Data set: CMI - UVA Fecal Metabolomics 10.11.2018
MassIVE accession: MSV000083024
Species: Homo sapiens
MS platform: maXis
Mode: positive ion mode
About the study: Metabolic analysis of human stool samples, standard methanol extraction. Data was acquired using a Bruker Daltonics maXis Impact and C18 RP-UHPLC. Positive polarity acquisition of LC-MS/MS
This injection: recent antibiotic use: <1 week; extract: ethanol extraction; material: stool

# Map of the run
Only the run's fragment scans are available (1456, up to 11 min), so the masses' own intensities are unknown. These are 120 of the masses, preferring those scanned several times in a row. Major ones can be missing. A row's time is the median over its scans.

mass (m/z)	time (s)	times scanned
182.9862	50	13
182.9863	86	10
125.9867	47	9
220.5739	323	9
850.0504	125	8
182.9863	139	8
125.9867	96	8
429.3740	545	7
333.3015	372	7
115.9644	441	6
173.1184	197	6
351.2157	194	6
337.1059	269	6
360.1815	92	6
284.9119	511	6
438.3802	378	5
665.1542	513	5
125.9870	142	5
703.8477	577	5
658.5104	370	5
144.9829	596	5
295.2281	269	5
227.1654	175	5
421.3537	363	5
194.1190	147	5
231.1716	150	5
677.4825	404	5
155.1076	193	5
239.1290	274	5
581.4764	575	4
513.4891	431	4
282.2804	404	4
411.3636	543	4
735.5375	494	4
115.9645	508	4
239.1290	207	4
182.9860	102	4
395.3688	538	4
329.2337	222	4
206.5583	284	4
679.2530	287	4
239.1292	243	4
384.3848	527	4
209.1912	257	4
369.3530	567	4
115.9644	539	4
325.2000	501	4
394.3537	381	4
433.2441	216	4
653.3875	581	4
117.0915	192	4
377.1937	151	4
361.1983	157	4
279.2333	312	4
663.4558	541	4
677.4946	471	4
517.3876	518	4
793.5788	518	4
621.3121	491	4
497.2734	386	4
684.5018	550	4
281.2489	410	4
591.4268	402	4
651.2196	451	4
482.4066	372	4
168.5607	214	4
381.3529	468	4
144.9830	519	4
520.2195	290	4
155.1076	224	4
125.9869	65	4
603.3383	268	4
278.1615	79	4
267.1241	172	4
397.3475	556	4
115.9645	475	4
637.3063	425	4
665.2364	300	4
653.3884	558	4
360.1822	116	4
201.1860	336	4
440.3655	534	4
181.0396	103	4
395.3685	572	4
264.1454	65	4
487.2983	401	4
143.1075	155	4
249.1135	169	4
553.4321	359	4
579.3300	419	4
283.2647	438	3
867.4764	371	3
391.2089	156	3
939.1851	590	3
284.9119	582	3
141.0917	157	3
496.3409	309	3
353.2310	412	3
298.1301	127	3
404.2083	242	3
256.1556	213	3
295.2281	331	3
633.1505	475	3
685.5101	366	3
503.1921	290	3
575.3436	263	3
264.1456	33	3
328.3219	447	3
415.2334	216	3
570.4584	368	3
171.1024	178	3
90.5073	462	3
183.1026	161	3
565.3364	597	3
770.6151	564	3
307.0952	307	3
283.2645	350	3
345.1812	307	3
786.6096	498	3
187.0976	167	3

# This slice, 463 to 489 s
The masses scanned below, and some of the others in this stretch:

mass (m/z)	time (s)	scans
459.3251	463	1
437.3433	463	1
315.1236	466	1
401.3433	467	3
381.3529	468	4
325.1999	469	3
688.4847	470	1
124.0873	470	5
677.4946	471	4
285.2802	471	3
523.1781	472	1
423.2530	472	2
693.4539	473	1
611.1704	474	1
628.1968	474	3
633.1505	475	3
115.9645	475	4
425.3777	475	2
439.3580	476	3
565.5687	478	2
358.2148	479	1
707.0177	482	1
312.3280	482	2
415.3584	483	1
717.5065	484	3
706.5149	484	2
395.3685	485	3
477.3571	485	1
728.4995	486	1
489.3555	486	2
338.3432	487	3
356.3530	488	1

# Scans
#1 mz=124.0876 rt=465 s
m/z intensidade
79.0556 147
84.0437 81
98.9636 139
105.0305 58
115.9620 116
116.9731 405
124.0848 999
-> Reads as inorganic or metal-containing ion.

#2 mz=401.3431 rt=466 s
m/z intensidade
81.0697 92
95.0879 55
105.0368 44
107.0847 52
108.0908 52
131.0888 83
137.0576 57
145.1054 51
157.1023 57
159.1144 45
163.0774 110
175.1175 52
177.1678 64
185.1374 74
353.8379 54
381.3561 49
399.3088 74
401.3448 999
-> Best ion formula, uncertain: C27H45O2+.

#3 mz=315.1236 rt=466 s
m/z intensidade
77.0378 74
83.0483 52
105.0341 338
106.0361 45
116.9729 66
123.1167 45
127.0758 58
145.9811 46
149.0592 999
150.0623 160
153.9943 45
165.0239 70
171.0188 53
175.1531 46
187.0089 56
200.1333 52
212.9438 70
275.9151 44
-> Likely formula C18H18O5 ([M+H]+, ion C18H19O5+). A better scan would help confirm this.
Peaks: 149.0592 = C9H9O2+; 127.0758 = C7H11O2+; 105.0341 = C7H5O+; 83.0483 = C5H7O+; 77.0378 = C6H5+
Structure candidates for C18H18O5 [M+H]+, most likely first: Diethylene glycol dibenzoate, O=C(OCCOCCOC(=O)c1ccccc1)c1ccccc1: 0.29; something else: 0.71

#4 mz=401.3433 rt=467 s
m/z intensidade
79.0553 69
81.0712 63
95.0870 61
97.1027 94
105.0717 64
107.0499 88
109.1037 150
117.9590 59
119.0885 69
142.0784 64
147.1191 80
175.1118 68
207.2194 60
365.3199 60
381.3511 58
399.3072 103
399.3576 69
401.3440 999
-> Losses from the precursor: 2 H2O to 365.3199. Low-mass fragments fit 107.0499 C7H7O+, 81.0712 C6H9+, 79.0553 C6H7+.

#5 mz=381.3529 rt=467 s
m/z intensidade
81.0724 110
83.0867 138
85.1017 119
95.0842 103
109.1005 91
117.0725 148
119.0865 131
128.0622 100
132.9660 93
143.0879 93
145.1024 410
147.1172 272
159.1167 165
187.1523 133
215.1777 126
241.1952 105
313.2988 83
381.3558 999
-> Low-mass fragments fit 159.1167 C12H15+, 147.1172 C11H15+, 145.1024 C11H13+, 119.0865 C9H11+, 85.1017 C6H13+, 83.0867 C6H11+.

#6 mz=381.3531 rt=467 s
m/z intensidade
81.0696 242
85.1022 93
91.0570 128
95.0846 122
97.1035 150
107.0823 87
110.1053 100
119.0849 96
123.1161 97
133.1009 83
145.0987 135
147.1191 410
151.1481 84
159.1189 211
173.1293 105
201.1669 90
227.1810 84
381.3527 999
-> Best ion formula, uncertain: C28H45+.

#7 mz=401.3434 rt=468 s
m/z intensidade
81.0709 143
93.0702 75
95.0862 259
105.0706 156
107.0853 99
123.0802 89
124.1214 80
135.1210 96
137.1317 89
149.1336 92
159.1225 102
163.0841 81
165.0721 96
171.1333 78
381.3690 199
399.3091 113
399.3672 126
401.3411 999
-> Composition C27H45O2+; not identified further.

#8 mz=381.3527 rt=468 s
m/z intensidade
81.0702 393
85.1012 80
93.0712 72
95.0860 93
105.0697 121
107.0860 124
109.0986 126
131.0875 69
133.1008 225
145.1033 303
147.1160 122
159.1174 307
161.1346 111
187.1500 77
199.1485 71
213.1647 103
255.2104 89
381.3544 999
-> Likely formula C28H48O2 ([M+H-2H2O]+, ion C28H45+). Likely class: Steroids and steroid derivatives.
Peaks: 381.3544 = C28H45+ (precursor); 255.2104 = C19H27+; 213.1647 = C16H21+; 199.1485 = C15H19+; 159.1174 = C12H15+; 147.1160 = C11H15+; 133.1008 = C10H13+; 107.0860 = C8H11+; 105.0697 = C8H9+; 95.0860 = C7H11+; 93.0712 = C7H9+; 85.1012 = C6H13+; 81.0702 = C6H9+
Structure candidates for C28H48O2 [M+H-2H2O]+, most likely first: CC(C)C(C)CCC(C)C1CCC2C3C(O)C=C4CC(O)CCC4(C)C3CCC12C: 0.10; something else: 0.90

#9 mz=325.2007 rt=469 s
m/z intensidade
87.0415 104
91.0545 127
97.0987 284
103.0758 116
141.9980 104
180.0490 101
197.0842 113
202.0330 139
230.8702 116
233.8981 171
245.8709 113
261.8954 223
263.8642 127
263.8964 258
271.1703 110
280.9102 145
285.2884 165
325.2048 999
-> Losses from the precursor: 3 H2O to 271.1703. Low-mass fragments fit 91.0545 C7H7+. Possible markers: 91.0545 (benzyl or tropylium).

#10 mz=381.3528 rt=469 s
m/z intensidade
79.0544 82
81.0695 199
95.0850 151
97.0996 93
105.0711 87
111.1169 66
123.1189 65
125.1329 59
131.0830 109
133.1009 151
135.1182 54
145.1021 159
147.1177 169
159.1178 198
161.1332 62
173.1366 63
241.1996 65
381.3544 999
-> Likely formula C28H48O2 ([M+H-2H2O]+, ion C28H45+). Likely class: Steroids and steroid derivatives.
Peaks: 381.3544 = C28H45+ (precursor); 161.1332 = C12H17+; 159.1178 = C12H15+; 147.1177 = C11H15+; 145.1021 = C11H13+; 135.1182 = C10H15+; 133.1009 = C10H13+; 125.1329 = C9H17+; 111.1169 = C8H15+; 105.0711 = C8H9+; 95.0850 = C7H11+; 81.0695 = C6H9+; 79.0544 = C6H7+
Structure candidates for C28H48O2 [M+H-2H2O]+, most likely first: CC(C)C(C)CCC(C)C1CCC2C3C(O)C=C4CC(O)CCC4(C)C3CCC12C: 0.10; something else: 0.90

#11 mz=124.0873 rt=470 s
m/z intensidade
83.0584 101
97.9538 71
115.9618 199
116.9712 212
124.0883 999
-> Best ion formula, uncertain: C6H10N3+.

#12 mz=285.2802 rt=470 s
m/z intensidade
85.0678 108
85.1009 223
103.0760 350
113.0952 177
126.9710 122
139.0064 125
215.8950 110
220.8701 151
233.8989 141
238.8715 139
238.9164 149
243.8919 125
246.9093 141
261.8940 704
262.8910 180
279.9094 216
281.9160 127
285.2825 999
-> Low-mass fragments fit 85.1009 C6H13+.

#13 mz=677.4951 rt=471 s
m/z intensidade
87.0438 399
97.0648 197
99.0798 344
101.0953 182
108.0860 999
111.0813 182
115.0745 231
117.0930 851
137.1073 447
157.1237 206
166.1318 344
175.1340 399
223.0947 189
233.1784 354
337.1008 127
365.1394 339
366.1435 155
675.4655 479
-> Low-mass fragments fit 157.1237 C9H17O2+, 137.1073 C8H13N2+, 111.0813 C7H11O+, 87.0438 C4H7O2+.

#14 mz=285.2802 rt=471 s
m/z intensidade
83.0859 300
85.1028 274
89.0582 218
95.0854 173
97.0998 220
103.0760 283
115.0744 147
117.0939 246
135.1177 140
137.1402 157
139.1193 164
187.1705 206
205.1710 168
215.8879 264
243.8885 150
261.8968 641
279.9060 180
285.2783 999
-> Composition C18H37O2+; not identified further. Much of the strong signal is not assigned to this ion.

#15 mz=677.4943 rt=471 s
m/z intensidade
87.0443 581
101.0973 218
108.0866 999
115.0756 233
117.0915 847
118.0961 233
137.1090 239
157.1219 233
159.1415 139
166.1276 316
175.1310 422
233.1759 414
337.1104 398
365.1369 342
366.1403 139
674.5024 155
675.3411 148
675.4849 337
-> Low-mass fragments fit 101.0973 C6H13O+, 87.0443 C4H7O2+.

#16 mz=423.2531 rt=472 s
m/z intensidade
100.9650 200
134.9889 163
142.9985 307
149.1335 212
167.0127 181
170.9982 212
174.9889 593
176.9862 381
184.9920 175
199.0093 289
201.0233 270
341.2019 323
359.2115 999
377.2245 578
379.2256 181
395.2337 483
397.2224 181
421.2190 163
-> Low-mass fragments fit 149.1335 C11H17+, 142.9985 C5H3O5+.

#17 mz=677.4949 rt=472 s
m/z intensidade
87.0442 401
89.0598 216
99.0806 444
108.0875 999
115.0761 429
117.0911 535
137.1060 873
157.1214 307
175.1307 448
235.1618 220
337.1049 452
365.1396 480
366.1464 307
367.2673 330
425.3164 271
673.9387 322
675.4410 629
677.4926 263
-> Low-mass fragments fit 115.0761 C6H11O2+, 89.0598 C4H9O2+, 87.0442 C4H7O2+. Possible markers: 89.0598 (polyethylene glycol unit).

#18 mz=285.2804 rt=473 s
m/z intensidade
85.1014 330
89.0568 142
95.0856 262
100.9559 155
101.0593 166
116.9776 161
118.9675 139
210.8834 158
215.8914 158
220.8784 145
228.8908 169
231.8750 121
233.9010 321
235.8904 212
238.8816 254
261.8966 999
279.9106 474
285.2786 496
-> Composition C18H37O2+; not identified further. A better scan would help confirm this. Much of the strong signal is not assigned to this ion.

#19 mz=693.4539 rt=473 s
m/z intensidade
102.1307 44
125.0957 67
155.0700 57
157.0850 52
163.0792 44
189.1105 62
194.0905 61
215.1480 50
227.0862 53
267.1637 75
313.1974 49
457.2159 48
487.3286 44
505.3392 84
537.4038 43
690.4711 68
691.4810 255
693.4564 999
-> Composition C37H66NaO10+; not identified further. A better scan would help confirm this.

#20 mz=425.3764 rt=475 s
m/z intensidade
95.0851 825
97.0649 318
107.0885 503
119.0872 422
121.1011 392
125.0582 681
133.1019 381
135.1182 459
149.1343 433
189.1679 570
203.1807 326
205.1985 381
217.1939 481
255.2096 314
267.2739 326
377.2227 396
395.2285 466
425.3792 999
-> Composition C30H49O+; not identified further. A better scan would help confirm this. Much of the strong signal is not assigned to this ion.

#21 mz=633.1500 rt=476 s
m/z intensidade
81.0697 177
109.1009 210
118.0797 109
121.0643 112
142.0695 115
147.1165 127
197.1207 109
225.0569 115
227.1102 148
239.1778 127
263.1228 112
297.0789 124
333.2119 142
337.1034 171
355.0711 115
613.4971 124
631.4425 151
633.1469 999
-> Best ion formula, uncertain: C33H31Cl2N4O3S+. A better scan would help confirm this.
Peaks: 633.1469 = C33H31Cl2N4O3S+ (precursor); 197.1207 = C14H15N+•; 147.1165 = C11H15+; 142.0695 = C7H12NS+; 121.0643 = C8H9O+; 109.1009 = C8H13+; 81.0697 = C6H9+

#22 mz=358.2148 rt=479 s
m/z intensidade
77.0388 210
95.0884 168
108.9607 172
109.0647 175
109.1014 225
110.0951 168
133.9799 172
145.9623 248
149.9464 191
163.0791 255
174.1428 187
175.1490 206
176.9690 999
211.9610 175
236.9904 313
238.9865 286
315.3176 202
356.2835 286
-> Low-mass fragments fit 109.1014 C8H13+, 77.0388 C6H5+.

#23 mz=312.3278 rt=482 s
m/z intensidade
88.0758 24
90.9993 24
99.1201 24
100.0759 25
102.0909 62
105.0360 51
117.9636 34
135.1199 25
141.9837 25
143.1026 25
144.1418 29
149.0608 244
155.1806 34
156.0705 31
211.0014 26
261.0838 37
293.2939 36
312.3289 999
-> Best ion formula, uncertain: C20H42NO+. A better scan would help confirm this.

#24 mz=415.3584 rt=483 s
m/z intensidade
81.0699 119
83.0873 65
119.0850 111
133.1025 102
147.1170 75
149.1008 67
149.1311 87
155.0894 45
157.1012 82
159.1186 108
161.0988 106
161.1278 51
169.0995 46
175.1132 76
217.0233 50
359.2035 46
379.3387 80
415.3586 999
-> Composition C28H47O2+; not identified further.

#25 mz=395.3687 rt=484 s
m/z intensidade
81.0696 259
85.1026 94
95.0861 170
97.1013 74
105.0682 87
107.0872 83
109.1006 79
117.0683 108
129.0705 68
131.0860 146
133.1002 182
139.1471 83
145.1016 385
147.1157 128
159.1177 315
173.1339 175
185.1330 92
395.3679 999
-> Best ion formula, uncertain: C29H47+.
Peaks: 395.3679 = C29H47+ (precursor); 185.1330 = C14H17+; 173.1339 = C13H17+; 159.1177 = C12H15+; 145.1016 = C11H13+; 133.1002 = C10H13+; 131.0860 = C10H11+; 129.0705 = C10H9+; 109.1006 = C8H13+; 97.1013 = C7H13+; 95.0861 = C7H11+; 81.0696 = C6H9+
Structure candidates, most likely first: Ikshusterol, CCC(CCC(C)C1CCC2C3C(O)C=C4CC(O)CCC4(C)C3CCC12C)C(C)C as [M+H-2H2O]+: 0.19; Stigmast-4-ene-3,6-diol, CCC(CCC(C)C1CCC2C3CC(O)C4=CC(O)CCC4(C)C3CCC12C)C(C)C as [M+H-2H2O]+: 0.04; CCC(CCC(C)C1CCC2C3C=CC4=CC=CCC4(C)C3CCC12C)C(C)C as [M+H]+: 0.04; something else: 0.73

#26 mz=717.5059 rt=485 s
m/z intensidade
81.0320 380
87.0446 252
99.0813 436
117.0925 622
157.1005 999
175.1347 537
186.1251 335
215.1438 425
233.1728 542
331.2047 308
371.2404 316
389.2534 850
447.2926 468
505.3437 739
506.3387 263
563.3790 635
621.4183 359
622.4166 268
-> Low-mass fragments fit 99.0813 C6H11O+, 87.0446 C4H7O2+.

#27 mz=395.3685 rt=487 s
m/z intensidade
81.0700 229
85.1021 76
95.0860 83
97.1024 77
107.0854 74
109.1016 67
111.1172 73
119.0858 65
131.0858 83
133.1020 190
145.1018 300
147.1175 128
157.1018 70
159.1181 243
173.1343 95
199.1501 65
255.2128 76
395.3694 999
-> Best ion formula, uncertain: C29H47+. Likely class: Steroids and steroid derivatives.
Peaks: 395.3694 = C29H47+ (precursor); 255.2128 = C19H27+; 159.1181 = C12H15+; 157.1018 = C12H13+; 147.1175 = C11H15+; 145.1018 = C11H13+; 133.1020 = C10H13+; 131.0858 = C10H11+; 119.0858 = C9H11+; 111.1172 = C8H15+; 109.1016 = C8H13+; 107.0854 = C8H11+; 97.1024 = C7H13+; 95.0860 = C7H11+; 85.1021 = C6H13+; 81.0700 = C6H9+
Structure candidates, most likely first: Ikshusterol, CCC(CCC(C)C1CCC2C3C(O)C=C4CC(O)CCC4(C)C3CCC12C)C(C)C as [M+H-2H2O]+: 0.19; Stigmast-4-ene-3,6-diol, CCC(CCC(C)C1CCC2C3CC(O)C4=CC(O)CCC4(C)C3CCC12C)C(C)C as [M+H-2H2O]+: 0.04; CCC(CCC(C)C1CCC2C3C=CC4=CC=CCC4(C)C3CCC12C)C(C)C as [M+H]+: 0.04; something else: 0.73

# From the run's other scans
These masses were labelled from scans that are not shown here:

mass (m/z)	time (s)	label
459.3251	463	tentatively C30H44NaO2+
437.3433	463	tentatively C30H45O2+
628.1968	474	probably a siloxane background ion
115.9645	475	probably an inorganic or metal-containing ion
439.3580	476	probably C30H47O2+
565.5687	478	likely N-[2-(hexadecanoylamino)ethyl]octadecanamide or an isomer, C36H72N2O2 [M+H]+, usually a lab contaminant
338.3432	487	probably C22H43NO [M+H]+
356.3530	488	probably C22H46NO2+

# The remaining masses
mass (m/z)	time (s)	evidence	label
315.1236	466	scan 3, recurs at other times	probably C18H18O5 [M+H]+ (perhaps background, or a peak's tail)
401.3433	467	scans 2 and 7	tentatively C27H45O2+
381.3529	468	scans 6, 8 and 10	probably C28H48O2 [M+H-2H2O]+
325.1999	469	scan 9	no label
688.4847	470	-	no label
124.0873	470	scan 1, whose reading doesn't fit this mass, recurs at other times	no label (perhaps background, or a peak's tail)
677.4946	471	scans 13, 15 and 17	no label
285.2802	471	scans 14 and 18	probably C18H37O2+ (the spectrum may be mixed)
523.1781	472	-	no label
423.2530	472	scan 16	no label
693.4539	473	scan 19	probably C37H66NaO10+
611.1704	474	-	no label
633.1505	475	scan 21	tentatively C33H31Cl2N4O3S+
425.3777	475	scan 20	probably C30H49O+ (the spectrum may be mixed)
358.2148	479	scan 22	no label
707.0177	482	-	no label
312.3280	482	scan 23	tentatively C20H42NO+
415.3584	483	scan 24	probably C28H47O2+
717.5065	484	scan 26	no label
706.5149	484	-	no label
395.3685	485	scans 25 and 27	tentatively C29H47+
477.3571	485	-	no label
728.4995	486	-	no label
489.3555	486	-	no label